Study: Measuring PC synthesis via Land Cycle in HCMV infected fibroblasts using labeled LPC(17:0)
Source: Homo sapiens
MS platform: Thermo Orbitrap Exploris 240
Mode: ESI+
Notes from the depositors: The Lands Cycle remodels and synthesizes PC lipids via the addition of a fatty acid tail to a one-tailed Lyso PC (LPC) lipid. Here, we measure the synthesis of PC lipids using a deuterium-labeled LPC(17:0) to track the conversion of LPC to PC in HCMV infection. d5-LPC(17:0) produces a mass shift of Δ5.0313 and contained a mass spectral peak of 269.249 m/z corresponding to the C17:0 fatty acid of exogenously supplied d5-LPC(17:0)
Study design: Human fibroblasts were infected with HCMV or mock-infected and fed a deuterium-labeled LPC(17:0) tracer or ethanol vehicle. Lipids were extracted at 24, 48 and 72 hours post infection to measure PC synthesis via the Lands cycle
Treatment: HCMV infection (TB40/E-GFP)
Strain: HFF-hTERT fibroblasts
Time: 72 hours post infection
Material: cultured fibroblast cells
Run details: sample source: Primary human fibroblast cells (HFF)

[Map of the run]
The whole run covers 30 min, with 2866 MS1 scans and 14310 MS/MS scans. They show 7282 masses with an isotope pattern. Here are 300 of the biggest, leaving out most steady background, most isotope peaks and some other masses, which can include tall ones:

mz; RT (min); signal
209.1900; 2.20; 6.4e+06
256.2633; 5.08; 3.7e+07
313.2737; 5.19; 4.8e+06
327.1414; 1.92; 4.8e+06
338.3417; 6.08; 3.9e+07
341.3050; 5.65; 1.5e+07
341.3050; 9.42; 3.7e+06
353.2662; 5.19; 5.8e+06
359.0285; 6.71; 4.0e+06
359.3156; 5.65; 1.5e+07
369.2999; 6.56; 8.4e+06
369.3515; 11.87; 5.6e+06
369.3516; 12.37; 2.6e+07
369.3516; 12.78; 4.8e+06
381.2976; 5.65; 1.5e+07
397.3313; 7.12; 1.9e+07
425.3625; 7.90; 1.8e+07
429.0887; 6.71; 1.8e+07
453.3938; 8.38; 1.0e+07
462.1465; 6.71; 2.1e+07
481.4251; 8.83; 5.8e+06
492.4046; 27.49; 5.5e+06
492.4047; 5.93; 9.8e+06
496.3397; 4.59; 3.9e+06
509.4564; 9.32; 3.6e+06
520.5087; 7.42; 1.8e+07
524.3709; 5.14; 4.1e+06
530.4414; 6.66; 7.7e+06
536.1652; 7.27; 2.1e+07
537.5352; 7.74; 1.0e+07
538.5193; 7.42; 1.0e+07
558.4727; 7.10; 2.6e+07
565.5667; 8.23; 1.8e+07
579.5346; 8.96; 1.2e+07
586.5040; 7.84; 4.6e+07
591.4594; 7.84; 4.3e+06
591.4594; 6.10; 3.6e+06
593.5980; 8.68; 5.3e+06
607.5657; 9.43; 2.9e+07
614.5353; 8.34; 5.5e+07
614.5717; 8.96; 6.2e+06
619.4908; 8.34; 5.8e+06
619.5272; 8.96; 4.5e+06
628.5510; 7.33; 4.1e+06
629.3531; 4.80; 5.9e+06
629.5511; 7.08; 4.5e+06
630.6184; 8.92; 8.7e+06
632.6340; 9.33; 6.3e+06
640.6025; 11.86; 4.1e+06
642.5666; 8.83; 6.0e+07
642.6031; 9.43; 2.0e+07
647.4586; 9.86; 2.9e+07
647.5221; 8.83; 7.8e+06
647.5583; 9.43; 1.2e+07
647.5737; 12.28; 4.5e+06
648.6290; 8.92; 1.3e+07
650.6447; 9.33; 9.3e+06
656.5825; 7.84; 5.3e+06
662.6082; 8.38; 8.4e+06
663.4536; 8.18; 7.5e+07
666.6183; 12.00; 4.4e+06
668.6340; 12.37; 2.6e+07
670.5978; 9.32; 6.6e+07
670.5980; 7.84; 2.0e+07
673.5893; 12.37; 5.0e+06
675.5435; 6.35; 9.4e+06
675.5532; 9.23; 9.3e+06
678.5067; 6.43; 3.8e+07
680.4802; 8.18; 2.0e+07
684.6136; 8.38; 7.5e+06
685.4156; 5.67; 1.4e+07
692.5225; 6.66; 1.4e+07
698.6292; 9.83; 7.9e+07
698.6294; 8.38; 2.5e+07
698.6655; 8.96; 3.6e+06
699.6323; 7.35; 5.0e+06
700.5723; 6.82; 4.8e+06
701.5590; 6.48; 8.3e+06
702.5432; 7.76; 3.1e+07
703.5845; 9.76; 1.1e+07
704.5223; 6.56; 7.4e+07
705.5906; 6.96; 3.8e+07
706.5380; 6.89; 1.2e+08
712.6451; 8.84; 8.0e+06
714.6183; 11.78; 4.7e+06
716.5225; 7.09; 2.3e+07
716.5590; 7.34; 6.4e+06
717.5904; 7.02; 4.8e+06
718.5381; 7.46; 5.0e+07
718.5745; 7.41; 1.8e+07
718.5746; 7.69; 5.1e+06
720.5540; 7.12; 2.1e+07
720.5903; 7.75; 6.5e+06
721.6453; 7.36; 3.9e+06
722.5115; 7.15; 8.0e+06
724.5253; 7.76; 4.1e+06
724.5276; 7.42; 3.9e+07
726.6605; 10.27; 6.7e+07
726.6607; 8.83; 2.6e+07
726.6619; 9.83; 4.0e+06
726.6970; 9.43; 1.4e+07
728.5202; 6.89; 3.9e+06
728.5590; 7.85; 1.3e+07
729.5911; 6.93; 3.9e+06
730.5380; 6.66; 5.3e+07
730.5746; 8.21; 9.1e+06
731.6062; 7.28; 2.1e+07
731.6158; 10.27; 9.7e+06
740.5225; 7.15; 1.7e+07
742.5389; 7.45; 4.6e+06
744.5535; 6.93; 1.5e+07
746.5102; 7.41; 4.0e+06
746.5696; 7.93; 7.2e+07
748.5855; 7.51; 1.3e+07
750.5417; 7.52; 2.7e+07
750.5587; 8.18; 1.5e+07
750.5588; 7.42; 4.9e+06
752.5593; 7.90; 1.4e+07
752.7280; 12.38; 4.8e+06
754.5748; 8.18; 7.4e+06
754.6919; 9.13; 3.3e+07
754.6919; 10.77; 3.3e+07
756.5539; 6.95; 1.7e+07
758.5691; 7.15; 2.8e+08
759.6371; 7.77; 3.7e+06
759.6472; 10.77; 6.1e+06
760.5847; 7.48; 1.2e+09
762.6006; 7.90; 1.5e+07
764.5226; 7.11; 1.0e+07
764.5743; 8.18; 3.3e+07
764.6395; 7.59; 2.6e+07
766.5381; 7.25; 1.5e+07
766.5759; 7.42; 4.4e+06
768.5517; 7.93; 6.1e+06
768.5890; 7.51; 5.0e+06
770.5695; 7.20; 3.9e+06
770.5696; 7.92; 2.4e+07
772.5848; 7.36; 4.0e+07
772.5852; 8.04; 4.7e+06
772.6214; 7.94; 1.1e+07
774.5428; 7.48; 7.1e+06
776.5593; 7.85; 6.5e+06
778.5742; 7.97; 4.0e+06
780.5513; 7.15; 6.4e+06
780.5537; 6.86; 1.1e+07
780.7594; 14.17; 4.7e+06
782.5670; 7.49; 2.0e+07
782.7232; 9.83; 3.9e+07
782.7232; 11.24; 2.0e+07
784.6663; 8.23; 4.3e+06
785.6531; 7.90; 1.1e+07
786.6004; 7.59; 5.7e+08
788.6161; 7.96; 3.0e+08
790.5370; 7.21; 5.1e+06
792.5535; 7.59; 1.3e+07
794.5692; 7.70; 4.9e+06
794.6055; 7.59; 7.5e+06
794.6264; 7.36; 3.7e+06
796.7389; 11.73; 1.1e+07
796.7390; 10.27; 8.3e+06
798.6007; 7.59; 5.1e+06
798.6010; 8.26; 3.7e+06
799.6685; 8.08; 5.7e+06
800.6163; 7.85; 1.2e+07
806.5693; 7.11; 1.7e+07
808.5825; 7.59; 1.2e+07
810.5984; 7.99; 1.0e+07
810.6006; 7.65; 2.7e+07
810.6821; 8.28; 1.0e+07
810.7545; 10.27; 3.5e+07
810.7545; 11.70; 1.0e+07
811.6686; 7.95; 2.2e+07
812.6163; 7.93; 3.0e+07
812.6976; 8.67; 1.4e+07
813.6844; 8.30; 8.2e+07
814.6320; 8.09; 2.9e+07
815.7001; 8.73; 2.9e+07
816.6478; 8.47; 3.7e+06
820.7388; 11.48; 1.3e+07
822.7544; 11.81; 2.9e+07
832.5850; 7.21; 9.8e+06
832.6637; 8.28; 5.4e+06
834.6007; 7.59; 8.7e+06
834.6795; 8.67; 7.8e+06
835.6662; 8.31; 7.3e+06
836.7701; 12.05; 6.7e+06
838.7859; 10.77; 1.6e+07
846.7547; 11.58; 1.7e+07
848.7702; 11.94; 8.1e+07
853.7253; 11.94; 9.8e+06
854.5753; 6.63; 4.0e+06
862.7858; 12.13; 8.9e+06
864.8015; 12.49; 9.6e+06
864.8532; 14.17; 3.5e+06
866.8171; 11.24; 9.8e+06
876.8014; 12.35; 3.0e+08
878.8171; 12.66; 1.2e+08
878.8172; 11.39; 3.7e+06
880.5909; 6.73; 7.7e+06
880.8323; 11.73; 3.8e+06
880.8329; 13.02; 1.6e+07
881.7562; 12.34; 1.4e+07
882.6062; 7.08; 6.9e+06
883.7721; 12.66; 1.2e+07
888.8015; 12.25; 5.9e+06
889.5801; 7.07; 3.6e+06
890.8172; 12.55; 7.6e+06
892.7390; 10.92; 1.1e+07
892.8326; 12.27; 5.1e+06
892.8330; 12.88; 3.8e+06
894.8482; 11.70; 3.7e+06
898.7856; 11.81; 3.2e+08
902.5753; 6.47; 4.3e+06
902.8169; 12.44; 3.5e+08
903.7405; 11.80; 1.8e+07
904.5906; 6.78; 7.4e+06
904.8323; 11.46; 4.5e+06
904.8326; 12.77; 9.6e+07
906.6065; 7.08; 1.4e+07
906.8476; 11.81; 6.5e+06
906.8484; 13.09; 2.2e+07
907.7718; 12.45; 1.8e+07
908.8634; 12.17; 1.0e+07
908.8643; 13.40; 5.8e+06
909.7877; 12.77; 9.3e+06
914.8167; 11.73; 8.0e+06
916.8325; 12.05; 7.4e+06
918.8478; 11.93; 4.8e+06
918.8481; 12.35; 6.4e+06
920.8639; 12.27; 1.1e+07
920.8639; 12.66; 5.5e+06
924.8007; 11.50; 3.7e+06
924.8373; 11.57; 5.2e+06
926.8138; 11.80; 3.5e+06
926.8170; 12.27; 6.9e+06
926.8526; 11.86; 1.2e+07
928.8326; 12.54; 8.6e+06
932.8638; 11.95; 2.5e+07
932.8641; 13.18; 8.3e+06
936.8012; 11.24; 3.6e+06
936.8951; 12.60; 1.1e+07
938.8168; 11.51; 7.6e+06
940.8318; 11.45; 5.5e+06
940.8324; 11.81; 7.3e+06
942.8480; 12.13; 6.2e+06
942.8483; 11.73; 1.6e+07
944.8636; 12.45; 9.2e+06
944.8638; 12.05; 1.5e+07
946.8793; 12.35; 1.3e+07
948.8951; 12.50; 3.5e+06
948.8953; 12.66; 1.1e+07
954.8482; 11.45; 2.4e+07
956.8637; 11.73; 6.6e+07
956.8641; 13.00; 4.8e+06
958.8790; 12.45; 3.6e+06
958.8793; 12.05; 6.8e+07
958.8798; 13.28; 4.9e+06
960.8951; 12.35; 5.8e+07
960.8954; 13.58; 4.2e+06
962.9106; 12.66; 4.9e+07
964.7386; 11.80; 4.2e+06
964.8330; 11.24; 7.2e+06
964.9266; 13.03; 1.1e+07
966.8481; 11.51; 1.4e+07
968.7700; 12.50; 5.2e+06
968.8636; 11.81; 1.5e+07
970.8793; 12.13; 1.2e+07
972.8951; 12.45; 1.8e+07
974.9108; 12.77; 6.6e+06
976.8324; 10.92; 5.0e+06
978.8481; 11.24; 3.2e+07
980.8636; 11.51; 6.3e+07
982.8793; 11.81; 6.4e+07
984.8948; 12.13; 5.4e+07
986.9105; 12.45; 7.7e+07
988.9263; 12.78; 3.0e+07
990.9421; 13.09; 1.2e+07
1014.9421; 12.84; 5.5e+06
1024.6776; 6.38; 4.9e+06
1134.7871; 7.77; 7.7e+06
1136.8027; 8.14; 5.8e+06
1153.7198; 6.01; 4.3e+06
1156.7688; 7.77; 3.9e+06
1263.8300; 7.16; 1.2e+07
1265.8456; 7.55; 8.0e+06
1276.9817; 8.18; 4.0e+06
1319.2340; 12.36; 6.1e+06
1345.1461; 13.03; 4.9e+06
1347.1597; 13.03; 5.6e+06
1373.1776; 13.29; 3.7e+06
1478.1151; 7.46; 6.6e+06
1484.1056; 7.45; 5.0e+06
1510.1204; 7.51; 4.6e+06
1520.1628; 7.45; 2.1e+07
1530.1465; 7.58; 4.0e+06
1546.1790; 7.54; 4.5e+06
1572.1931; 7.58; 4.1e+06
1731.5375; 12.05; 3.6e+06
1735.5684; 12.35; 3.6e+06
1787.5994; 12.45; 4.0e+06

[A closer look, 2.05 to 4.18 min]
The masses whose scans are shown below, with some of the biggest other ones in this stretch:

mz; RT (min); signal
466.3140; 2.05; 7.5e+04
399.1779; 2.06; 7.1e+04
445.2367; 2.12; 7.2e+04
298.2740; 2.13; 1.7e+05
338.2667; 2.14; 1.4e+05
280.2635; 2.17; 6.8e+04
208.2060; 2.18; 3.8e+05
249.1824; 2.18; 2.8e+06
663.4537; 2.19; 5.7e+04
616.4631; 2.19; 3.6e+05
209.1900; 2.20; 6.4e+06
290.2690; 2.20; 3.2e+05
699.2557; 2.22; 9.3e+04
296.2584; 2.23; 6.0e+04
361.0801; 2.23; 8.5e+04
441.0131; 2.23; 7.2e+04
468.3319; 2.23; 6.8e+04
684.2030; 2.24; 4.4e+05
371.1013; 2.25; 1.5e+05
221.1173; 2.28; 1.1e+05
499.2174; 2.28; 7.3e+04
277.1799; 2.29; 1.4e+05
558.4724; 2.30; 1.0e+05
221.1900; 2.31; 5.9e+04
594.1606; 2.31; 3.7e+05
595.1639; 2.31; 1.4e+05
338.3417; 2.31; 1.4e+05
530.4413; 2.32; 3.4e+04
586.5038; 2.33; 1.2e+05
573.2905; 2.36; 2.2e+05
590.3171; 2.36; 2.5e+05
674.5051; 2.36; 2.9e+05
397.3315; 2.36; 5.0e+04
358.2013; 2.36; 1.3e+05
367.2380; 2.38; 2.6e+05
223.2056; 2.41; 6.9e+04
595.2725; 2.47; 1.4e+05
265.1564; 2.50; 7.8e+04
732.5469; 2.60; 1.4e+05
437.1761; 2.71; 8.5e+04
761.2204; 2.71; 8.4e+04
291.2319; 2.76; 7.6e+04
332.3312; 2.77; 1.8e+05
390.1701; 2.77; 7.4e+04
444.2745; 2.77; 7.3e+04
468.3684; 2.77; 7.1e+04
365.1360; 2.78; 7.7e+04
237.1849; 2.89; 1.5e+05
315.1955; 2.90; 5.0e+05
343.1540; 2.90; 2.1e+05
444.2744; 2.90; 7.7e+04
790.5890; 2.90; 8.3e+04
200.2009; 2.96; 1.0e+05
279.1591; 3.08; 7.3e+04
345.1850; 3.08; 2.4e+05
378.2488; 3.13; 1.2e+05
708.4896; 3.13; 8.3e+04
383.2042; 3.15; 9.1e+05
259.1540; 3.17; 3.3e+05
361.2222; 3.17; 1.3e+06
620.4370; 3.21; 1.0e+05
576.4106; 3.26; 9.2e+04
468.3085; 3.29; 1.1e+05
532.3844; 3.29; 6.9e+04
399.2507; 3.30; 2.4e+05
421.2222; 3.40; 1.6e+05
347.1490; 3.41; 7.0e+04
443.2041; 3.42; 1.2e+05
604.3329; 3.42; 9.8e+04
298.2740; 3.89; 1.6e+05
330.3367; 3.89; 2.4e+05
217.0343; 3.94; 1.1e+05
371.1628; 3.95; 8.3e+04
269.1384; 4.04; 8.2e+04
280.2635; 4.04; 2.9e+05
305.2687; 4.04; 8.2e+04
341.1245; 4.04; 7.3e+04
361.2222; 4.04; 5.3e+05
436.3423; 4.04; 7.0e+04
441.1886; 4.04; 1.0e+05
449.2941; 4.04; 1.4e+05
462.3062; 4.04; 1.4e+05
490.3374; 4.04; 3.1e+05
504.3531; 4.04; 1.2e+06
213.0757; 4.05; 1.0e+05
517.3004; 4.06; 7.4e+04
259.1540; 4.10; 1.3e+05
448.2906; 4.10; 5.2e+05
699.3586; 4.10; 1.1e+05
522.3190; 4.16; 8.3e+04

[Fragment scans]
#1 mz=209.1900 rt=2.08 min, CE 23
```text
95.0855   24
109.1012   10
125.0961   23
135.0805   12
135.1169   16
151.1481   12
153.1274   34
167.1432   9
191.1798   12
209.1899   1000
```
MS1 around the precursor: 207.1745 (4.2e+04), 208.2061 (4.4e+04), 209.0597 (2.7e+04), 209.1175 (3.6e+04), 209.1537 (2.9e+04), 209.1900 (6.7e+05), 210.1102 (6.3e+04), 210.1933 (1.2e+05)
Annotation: Ion formula C14H25O+; adduct and structure open. (p = 1.00).
Peak formulas, by exact mass:
  95.0855 = C7H11+
  109.1012 = C8H13+
  125.0961 = C8H13O+
  135.1169 = C10H15+
  151.1481 = C11H19+
  153.1274 = C10H17O+
  167.1432 = C11H19O+
  191.1798 = C14H23+
  209.1899 = precursor

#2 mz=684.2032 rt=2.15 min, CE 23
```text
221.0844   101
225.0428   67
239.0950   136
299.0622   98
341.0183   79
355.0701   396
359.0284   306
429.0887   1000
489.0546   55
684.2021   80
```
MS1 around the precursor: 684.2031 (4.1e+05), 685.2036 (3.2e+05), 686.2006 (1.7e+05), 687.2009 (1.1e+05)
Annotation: Reads as siloxane background ion. (p = 0.95)

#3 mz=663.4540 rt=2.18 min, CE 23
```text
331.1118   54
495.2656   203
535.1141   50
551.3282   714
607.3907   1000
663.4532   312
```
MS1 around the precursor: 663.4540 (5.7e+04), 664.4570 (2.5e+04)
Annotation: [M+H]+ of C42H63O4P, probably Tris(2,4-di-tert-butylphenyl)phosphate, CC(C)(C)c1ccc(OP(=O)(Oc2ccc(C(C)(C)C)cc2C(C)(C)C)Oc2ccc(C(C)(C)C)cc2C(C)(C)C)c(C(C)(C)C)c1. (p = 0.77). Class: Organic phosphoric acids and derivatives.
Structure candidates for C42H63O4P [M+H]+, most likely first:
  Tris(2,4-di-tert-butylphenyl)phosphate, CC(C)(C)c1ccc(OP(=O)(Oc2ccc(C(C)(C)C)cc2C(C)(C)C)Oc2ccc(C(C)(C)C)cc2C(C)(C)C)c(C(C)(C)C)c1 77%
  other 23%
Peak formulas, by exact mass:
  495.2656 = C30H40O4P+
  551.3282 = C34H48O4P+
  607.3907 = C38H56O4P+
  663.4532 = precursor

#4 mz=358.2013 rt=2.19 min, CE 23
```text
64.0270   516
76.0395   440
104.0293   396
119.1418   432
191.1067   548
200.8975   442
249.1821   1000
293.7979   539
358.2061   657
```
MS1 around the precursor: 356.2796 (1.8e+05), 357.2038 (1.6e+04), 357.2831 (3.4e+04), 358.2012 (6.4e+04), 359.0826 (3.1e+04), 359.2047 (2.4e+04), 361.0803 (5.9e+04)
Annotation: Tentative composition C21H28NO4+. A better scan would help confirm this.

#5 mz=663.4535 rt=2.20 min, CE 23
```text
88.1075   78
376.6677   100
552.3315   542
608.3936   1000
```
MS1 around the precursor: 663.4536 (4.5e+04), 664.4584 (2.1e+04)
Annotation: Ion formula C42H64O4P+; adduct and structure open. A better scan would help confirm this.

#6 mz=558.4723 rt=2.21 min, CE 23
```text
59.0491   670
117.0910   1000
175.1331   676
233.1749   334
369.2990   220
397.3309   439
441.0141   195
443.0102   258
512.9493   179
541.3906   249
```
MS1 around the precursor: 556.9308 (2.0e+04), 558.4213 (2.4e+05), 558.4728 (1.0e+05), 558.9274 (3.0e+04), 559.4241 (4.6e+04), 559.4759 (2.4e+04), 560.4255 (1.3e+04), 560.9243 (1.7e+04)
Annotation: Tentative composition C32H64NO6+. The spectrum may be mixed.
Peak formulas, by exact mass:
  59.0491 = C3H7O+
  117.0910 = C6H13O2+
  175.1331 = C9H19O3+
  233.1749 = C12H25O4+
  369.2990 = C22H41O4+
  397.3309 = C24H45O4+

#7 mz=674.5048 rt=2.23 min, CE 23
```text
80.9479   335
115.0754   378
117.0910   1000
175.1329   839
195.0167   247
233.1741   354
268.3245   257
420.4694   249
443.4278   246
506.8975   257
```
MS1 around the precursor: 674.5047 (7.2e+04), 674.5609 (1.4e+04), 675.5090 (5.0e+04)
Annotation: [M+NH4]+ of C33H68O12; best candidate, uncertain: PPG (11), CC(O)COC(C)COC(C)COC(C)COC(C)COC(C)COC(C)COC(C)COC(C)COC(C)COC(C)CO. A better scan would help confirm this. (p = 0.66).
Structure candidates for C33H68O12 [M+NH4]+, most likely first:
  PPG (11), CC(O)COC(C)COC(C)COC(C)COC(C)COC(C)COC(C)COC(C)COC(C)COC(C)COC(C)CO 66%
  other 34%
Peak formulas, by exact mass:
  115.0754 = C6H11O2+
  117.0910 = C6H13O2+
  175.1329 = C9H19O3+
  233.1741 = C12H25O4+

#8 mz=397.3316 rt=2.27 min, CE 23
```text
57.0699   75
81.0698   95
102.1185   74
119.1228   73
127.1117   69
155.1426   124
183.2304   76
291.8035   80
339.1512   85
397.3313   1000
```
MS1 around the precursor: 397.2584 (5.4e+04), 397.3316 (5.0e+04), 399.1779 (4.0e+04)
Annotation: Tentative composition C24H45O4+. A better scan would help confirm this. The spectrum may be mixed.

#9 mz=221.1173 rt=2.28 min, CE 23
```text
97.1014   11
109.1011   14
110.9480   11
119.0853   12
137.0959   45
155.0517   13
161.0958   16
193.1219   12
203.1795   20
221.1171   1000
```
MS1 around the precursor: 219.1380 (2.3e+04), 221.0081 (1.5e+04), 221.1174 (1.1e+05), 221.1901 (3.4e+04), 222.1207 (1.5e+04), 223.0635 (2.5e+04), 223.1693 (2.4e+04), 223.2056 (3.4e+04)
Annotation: Tentative composition C13H17O3+. (p = 0.85).
Peak formulas, by exact mass:
  97.1014 = C7H13+
  109.1011 = C8H13+
  119.0853 = C9H11+
  137.0959 = C9H13O+
  161.0958 = C11H13O+
  193.1219 = C12H17O2+
  221.1171 = precursor

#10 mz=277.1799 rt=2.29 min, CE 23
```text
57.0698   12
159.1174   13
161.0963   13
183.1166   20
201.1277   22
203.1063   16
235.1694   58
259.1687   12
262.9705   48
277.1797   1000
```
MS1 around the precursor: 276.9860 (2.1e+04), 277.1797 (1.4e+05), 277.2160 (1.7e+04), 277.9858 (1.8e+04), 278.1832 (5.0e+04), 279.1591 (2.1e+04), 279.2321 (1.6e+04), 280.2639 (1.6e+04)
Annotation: Tentative composition C17H25O3+. (p = 0.58).
Peak formulas, by exact mass:
  57.0698 = C4H9+
  159.1174 = C12H15+
  161.0963 = C11H13O+
  183.1166 = C14H15+
  201.1277 = C14H17O+
  203.1063 = C13H15O2+
  235.1694 = C15H23O2+
  259.1687 = C17H23O2+
  277.1797 = precursor

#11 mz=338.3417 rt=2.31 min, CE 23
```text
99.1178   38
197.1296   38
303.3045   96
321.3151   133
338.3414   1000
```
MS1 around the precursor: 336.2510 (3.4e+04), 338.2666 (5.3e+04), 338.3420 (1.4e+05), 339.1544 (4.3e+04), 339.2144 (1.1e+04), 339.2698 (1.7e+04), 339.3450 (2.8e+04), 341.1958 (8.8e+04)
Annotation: Ion formula C22H44NO+; adduct and structure open. (p = 0.93).
Peak formulas, by exact mass:
  99.1178 = C7H15+
  303.3045 = C22H39+
  321.3151 = C22H41O+
  338.3414 = precursor

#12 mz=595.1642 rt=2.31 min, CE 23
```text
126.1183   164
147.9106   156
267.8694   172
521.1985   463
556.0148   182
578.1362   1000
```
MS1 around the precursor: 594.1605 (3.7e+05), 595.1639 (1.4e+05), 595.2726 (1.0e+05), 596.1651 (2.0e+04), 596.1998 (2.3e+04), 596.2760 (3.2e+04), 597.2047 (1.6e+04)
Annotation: Tentative composition C30H28NO12+. What was isolated is the M+1 isotope of that ion.

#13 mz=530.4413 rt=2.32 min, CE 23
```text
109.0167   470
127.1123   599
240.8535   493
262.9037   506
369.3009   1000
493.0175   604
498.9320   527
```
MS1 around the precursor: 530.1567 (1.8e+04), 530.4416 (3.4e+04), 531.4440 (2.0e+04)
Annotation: Tentative composition C30H60NO6+.

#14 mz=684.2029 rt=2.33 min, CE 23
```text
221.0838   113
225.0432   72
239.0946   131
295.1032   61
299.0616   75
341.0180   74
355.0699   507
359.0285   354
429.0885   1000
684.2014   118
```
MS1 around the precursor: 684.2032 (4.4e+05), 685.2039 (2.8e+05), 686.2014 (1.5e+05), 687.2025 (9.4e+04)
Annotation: Reads as siloxane background ion. (p = 0.95)

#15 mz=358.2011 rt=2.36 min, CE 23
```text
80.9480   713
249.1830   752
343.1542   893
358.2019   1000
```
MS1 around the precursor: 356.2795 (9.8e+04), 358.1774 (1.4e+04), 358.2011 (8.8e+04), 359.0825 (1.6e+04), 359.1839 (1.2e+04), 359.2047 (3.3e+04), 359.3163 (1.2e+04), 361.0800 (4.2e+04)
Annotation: Tentative composition C21H28NO4+. A better scan would help confirm this.

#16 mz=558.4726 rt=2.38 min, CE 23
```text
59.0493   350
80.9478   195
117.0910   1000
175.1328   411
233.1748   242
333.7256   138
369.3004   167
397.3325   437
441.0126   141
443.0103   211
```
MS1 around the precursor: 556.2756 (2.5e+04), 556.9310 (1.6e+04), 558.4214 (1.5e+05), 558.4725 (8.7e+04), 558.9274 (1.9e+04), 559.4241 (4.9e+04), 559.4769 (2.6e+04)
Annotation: Tentative composition C32H64NO6+. The spectrum may be mixed.

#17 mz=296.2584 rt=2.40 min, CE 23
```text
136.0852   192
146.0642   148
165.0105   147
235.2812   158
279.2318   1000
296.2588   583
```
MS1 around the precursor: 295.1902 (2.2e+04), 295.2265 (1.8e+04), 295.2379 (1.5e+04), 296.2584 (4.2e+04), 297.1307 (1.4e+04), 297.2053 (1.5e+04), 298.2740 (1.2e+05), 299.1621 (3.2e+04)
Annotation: Ion formula C18H34NO2+; adduct and structure open. (p = 0.98).
Structure candidates for C18H30O2 [M+NH4]+, most likely first:
  2-methoxy-4-undecylphenol, CCCCCCCCCCCc1ccc(O)c(OC)c1 8%
  4-decyl-1,2-dimethoxybenzene, CCCCCCCCCCc1ccc(OC)c(OC)c1 3%
  other 89%
Peak formulas, by exact mass:
  279.2318 = C18H31O2+
  296.2588 = precursor

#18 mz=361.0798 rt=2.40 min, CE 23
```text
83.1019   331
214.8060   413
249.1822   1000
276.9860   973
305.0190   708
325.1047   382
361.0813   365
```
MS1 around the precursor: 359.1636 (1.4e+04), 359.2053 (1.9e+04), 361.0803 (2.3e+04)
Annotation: Reads as metal adduct ion. A better scan would help confirm this. (p = 0.74)

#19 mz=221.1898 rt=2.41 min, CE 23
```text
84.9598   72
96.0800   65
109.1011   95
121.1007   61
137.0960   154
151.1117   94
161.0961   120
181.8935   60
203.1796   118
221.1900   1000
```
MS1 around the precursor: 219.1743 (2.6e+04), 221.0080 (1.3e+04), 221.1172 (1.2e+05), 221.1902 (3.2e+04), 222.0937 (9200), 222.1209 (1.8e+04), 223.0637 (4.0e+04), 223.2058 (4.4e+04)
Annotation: Ion formula C15H25O+; adduct and structure open. (p = 0.99).
Peak formulas, by exact mass:
  109.1011 = C8H13+
  121.1007 = C9H13+
  137.0960 = C9H13O+
  151.1117 = C10H15O+
  203.1796 = C15H23+
  221.1900 = precursor

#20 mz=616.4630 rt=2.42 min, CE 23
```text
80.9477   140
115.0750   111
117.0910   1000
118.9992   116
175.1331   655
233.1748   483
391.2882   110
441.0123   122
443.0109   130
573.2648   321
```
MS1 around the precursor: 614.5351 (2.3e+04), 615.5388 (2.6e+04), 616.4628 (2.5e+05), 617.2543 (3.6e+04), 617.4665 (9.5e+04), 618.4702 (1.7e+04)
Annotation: [M+NH4]+ of C30H62O11; a weak lead is PPG (10), CC(O)COC(C)COC(C)COC(C)COC(C)COC(C)COC(C)COC(C)COC(C)COC(C)CO or something close to it. (p = 0.51).
Structure candidates for C30H62O11 [M+NH4]+, most likely first:
  PPG (10), CC(O)COC(C)COC(C)COC(C)COC(C)COC(C)COC(C)COC(C)COC(C)COC(C)CO 36%
  other 64%
Peak formulas, by exact mass:
  115.0750 = C6H11O2+
  117.0910 = C6H13O2+
  175.1331 = C9H19O3+
  233.1748 = C12H25O4+

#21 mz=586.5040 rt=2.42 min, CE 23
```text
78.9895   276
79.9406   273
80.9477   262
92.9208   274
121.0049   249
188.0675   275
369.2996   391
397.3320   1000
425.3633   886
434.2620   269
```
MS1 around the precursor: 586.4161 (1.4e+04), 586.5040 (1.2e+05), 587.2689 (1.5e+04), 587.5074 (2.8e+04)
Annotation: Likely formula C34H64O6 ([M+NH4]+, ion C34H68NO6+). (p = 0.77). Class: Glycerolipids.
Peak formulas, by exact mass:
  369.2996 = C22H41O4+
  397.3320 = C24H45O4+
  425.3633 = C26H49O4+

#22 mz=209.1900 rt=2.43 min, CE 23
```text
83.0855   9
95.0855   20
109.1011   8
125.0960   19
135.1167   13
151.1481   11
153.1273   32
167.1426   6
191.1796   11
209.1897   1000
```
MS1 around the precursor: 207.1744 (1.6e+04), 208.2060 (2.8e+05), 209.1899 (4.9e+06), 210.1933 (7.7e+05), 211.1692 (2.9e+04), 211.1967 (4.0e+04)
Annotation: Ion formula C14H25O+; adduct and structure open. (p = 1.00).
Peak formulas, by exact mass:
  83.0855 = C6H11+
  95.0855 = C7H11+
  109.1011 = C8H13+
  125.0960 = C8H13O+
  135.1167 = C10H15+
  151.1481 = C11H19+
  153.1273 = C10H17O+
  167.1426 = C11H19O+
  191.1796 = C14H23+
  209.1897 = precursor

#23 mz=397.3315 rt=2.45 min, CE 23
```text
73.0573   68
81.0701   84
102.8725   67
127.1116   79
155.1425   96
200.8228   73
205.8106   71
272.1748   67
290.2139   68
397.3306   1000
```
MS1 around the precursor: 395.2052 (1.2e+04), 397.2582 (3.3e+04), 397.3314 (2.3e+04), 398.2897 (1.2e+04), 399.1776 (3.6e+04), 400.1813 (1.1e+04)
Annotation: Tentative composition C24H45O4+. Possibly formed in the source. The spectrum may be mixed.

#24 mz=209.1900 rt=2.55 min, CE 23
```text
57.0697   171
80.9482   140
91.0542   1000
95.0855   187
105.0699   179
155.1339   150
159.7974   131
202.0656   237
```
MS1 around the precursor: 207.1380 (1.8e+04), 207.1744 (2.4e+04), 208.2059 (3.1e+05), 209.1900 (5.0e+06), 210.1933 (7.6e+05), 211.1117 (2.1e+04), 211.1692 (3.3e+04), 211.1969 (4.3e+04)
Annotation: Ion formula C14H25O+; adduct and structure open. (p = 0.90).
Peak formulas, by exact mass:
  57.0697 = C4H9+
  91.0542 = C7H7+
  95.0855 = C7H11+
  105.0699 = C8H9+

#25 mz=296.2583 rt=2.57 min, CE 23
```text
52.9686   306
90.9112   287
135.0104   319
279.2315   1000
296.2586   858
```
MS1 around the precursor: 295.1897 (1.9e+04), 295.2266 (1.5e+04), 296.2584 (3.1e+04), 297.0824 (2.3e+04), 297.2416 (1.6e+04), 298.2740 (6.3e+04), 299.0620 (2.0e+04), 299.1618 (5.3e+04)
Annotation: Ion formula C18H34NO2+; adduct and structure open. (p = 0.99).
Peak formulas, by exact mass:
  279.2315 = C18H31O2+
  296.2586 = precursor

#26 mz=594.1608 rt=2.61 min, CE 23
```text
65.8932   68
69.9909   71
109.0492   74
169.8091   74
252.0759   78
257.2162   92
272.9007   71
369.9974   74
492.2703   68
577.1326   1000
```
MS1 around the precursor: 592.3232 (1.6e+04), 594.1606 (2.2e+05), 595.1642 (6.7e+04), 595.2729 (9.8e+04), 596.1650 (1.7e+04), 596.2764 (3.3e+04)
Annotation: Tentative composition C30H28NO12+. A better scan would help confirm this. (p = 0.70).
Peak formulas, by exact mass:
  109.0492 = C3H9O4+
  577.1326 = C30H25O12+

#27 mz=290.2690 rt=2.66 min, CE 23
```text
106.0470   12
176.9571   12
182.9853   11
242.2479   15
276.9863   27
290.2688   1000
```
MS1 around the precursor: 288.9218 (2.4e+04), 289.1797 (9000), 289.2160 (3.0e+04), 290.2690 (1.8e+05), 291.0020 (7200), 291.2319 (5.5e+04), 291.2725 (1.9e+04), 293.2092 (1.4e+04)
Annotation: Tentative composition C16H36NO3+.

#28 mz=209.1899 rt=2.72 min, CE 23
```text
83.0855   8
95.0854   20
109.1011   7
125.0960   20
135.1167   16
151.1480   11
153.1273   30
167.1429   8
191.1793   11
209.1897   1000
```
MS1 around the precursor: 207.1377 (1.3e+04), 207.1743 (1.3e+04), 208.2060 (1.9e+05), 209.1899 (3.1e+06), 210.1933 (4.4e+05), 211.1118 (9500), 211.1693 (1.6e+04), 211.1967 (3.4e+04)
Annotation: Ion formula C14H25O+; adduct and structure open. (p = 1.00).
Peak formulas, by exact mass:
  83.0855 = C6H11+
  95.0854 = C7H11+
  109.1011 = C8H13+
  125.0960 = C8H13O+
  135.1167 = C10H15+
  151.1480 = C11H19+
  153.1273 = C10H17O+
  167.1429 = C11H19O+
  191.1793 = C14H23+
  209.1897 = precursor

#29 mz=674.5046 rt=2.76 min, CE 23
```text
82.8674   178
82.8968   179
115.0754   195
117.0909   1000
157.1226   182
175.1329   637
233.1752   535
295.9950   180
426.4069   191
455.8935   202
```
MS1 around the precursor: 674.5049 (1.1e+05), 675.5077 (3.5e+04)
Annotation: [M+NH4]+ of C33H68O12, probably PPG (11), CC(O)COC(C)COC(C)COC(C)COC(C)COC(C)COC(C)COC(C)COC(C)COC(C)COC(C)CO. A better scan would help confirm this. (p = 0.76).
Structure candidates for C33H68O12 [M+NH4]+, most likely first:
  PPG (11), CC(O)COC(C)COC(C)COC(C)COC(C)COC(C)COC(C)COC(C)COC(C)COC(C)COC(C)CO 76%
  other 24%
Peak formulas, by exact mass:
  115.0754 = C6H11O2+
  117.0909 = C6H13O2+
  157.1226 = C9H17O2+
  175.1329 = C9H19O3+
  233.1752 = C12H25O4+

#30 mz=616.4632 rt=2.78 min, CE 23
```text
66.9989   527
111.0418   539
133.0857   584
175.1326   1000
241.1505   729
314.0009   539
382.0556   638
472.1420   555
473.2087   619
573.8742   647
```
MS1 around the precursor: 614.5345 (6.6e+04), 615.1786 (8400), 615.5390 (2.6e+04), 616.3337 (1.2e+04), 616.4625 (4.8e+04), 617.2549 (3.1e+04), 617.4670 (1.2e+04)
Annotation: Ion formula C30H66NO11+; adduct and structure open. A better scan would help confirm this. Much of the strong signal is not assigned to this ion.

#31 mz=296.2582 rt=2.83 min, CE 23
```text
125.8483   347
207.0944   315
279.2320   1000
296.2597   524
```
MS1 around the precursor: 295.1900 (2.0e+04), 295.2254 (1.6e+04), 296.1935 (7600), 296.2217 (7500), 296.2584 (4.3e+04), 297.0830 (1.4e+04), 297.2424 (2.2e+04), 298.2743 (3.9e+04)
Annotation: Ion formula C18H34NO2+; adduct and structure open. (p = 0.92).
Structure candidates for C18H30O2 [M+NH4]+, most likely first:
  2-methoxy-4-undecylphenol, CCCCCCCCCCCc1ccc(O)c(OC)c1 8%
  4-decyl-1,2-dimethoxybenzene, CCCCCCCCCCc1ccc(OC)c(OC)c1 3%
  other 89%
Peak formulas, by exact mass:
  279.2320 = C18H31O2+
  296.2597 = precursor

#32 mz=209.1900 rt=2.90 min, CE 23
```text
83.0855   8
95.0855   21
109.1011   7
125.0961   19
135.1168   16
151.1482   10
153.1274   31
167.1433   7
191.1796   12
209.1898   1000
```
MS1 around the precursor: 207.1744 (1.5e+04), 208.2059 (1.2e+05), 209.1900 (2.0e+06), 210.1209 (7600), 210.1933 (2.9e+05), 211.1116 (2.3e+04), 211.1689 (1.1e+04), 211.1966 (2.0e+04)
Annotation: Ion formula C14H25O+; adduct and structure open. (p = 1.00).
Peak formulas, by exact mass:
  83.0855 = C6H11+
  95.0855 = C7H11+
  109.1011 = C8H13+
  125.0961 = C8H13O+
  135.1168 = C10H15+
  151.1482 = C11H19+
  153.1274 = C10H17O+
  167.1433 = C11H19O+
  191.1796 = C14H23+
  209.1898 = precursor

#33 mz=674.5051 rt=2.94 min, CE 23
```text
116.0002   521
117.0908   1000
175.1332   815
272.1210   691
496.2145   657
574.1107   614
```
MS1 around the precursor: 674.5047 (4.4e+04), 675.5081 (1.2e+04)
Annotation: Tentative composition C33H72NO12+. A better scan would help confirm this.

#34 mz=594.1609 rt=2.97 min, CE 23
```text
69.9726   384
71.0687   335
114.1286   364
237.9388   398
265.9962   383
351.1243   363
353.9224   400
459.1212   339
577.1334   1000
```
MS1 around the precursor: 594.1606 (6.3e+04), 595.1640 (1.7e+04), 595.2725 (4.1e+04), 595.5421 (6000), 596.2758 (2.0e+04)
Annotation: Tentative composition C30H28NO12+. A better scan would help confirm this. Much of the strong signal is not assigned to this ion.

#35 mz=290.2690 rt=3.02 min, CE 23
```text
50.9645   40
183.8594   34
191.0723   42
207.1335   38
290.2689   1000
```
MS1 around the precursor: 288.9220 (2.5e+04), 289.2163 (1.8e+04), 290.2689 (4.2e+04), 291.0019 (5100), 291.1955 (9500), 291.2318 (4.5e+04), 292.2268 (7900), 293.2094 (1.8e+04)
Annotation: Tentative composition C16H36NO3+.

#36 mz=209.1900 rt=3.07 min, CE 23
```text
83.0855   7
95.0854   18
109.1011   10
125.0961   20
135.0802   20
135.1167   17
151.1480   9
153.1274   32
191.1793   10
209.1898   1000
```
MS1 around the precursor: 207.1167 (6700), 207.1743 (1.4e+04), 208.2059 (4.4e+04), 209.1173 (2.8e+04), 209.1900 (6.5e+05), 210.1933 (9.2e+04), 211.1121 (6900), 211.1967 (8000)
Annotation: Ion formula C14H25O+; adduct and structure open. (p = 1.00).
Peak formulas, by exact mass:
  83.0855 = C6H11+
  95.0854 = C7H11+
  109.1011 = C8H13+
  125.0961 = C8H13O+
  135.1167 = C10H15+
  151.1480 = C11H19+
  153.1274 = C10H17O+
  191.1793 = C14H23+
  209.1898 = precursor

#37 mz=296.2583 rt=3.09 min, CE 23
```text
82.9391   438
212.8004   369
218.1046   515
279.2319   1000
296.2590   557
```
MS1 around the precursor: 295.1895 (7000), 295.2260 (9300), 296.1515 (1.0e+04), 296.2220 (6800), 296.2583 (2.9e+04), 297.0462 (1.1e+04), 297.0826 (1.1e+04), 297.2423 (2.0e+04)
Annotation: Ion formula C18H34NO2+; adduct and structure open.

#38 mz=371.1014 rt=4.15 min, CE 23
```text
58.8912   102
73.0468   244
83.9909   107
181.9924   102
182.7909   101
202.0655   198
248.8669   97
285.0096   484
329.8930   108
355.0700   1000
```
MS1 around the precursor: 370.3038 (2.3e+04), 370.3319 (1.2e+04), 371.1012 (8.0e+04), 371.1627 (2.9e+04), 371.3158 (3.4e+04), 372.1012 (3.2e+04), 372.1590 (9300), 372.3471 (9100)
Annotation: Reads as siloxane background ion. (p = 0.95)

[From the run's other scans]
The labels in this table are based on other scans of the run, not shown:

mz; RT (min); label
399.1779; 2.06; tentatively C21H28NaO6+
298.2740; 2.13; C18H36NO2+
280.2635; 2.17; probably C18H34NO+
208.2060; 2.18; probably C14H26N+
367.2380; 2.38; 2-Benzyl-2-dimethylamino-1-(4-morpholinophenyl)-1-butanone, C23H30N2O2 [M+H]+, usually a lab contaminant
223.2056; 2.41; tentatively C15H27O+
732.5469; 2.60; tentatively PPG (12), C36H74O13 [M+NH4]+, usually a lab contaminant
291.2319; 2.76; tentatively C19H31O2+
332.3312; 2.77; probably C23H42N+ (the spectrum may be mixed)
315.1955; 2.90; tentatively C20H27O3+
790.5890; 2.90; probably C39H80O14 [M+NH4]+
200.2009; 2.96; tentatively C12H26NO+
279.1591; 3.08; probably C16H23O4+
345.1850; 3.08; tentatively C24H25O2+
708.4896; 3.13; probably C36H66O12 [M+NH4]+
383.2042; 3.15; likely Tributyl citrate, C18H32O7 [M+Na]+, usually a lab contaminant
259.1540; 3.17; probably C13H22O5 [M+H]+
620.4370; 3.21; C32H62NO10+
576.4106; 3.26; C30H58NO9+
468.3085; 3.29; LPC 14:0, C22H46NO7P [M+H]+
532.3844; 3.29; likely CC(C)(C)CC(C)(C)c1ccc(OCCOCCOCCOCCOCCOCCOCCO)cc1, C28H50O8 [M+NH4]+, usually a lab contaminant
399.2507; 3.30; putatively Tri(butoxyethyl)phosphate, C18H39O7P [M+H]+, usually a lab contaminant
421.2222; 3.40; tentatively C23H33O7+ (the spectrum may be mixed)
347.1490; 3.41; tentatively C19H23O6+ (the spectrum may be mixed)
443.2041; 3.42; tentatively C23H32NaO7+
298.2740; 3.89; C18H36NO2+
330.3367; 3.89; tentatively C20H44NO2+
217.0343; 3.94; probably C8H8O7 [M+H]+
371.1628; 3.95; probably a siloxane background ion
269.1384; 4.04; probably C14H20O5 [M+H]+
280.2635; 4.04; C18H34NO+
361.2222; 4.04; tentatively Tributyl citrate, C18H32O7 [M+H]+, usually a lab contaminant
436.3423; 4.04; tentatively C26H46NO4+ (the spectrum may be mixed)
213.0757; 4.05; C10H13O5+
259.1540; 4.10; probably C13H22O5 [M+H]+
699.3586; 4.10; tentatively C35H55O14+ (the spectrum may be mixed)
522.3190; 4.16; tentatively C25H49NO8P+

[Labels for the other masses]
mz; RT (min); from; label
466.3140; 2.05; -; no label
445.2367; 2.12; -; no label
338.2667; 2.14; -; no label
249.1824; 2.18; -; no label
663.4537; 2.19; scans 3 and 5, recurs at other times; likely Tris(2,4-di-tert-butylphenyl)phosphate, C42H63O4P [M+H]+, usually a lab contaminant (perhaps background, or a peak's tail)
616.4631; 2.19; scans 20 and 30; tentatively PPG (10) or an isomer, C30H62O11 [M+NH4]+, usually a lab contaminant
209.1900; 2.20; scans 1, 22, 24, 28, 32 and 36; C14H25O+
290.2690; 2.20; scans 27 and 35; tentatively C16H36NO3+
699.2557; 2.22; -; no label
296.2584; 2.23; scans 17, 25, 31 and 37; C18H34NO2+
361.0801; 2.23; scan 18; probably a metal adduct ion
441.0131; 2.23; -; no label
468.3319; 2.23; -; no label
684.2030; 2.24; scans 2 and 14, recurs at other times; probably a siloxane background ion (perhaps background, or a peak's tail)
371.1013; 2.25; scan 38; probably a siloxane background ion
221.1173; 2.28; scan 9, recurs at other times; tentatively C13H17O3+ (perhaps background, or a peak's tail)
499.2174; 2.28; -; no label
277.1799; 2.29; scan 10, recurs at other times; tentatively C17H25O3+ (perhaps background, or a peak's tail)
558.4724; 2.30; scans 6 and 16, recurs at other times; tentatively C32H64NO6+ (the spectrum may be mixed) (perhaps background, or a peak's tail)
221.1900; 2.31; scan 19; C15H25O+
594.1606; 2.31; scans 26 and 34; tentatively C30H28NO12+
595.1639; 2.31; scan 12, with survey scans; probably an isotope peak of 594.1606
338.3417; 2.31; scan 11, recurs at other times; C22H44NO+ (perhaps background, or a peak's tail)
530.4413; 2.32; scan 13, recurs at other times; tentatively C30H60NO6+ (perhaps background, or a peak's tail)
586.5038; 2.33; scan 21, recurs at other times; probably C34H64O6 [M+NH4]+ (perhaps background, or a peak's tail)
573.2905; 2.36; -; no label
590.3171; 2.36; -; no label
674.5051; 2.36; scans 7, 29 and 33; likely PPG (11), C33H68O12 [M+NH4]+, usually a lab contaminant
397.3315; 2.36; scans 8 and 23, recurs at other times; tentatively C24H45O4+ (the spectrum may be mixed) (perhaps background, or a peak's tail)
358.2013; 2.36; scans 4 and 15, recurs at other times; tentatively C21H28NO4+ (perhaps background, or a peak's tail)
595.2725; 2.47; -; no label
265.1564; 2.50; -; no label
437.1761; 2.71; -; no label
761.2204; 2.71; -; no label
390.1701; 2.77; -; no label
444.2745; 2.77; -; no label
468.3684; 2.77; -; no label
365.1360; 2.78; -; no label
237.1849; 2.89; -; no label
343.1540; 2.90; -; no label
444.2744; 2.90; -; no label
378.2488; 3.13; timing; probably [M+NH4]+ of the molecule that gives 383.2042 (likely Tributyl citrate), usually a lab contaminant
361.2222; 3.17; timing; probably [M+H]+ of the molecule that gives 383.2042 (likely Tributyl citrate), usually a lab contaminant
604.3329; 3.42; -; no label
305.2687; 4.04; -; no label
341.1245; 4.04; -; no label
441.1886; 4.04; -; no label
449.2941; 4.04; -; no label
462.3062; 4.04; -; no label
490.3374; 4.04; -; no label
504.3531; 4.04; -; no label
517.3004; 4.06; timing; probably [2M+H]+ of the molecule that gives 259.1540 (C13H22O5)
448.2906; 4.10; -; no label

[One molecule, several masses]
- At 3.15 min, 3 masses probably come from one molecule, likely Tributyl citrate (C18H32O7), usually a lab contaminant: 383.2042 [M+Na]+, 361.2222 [M+H]+ and 378.2488 [M+NH4]+.
- At 4.10 min, 2 masses probably come from one molecule, C13H22O5: 259.1540 [M+H]+ and 517.3004 [2M+H]+.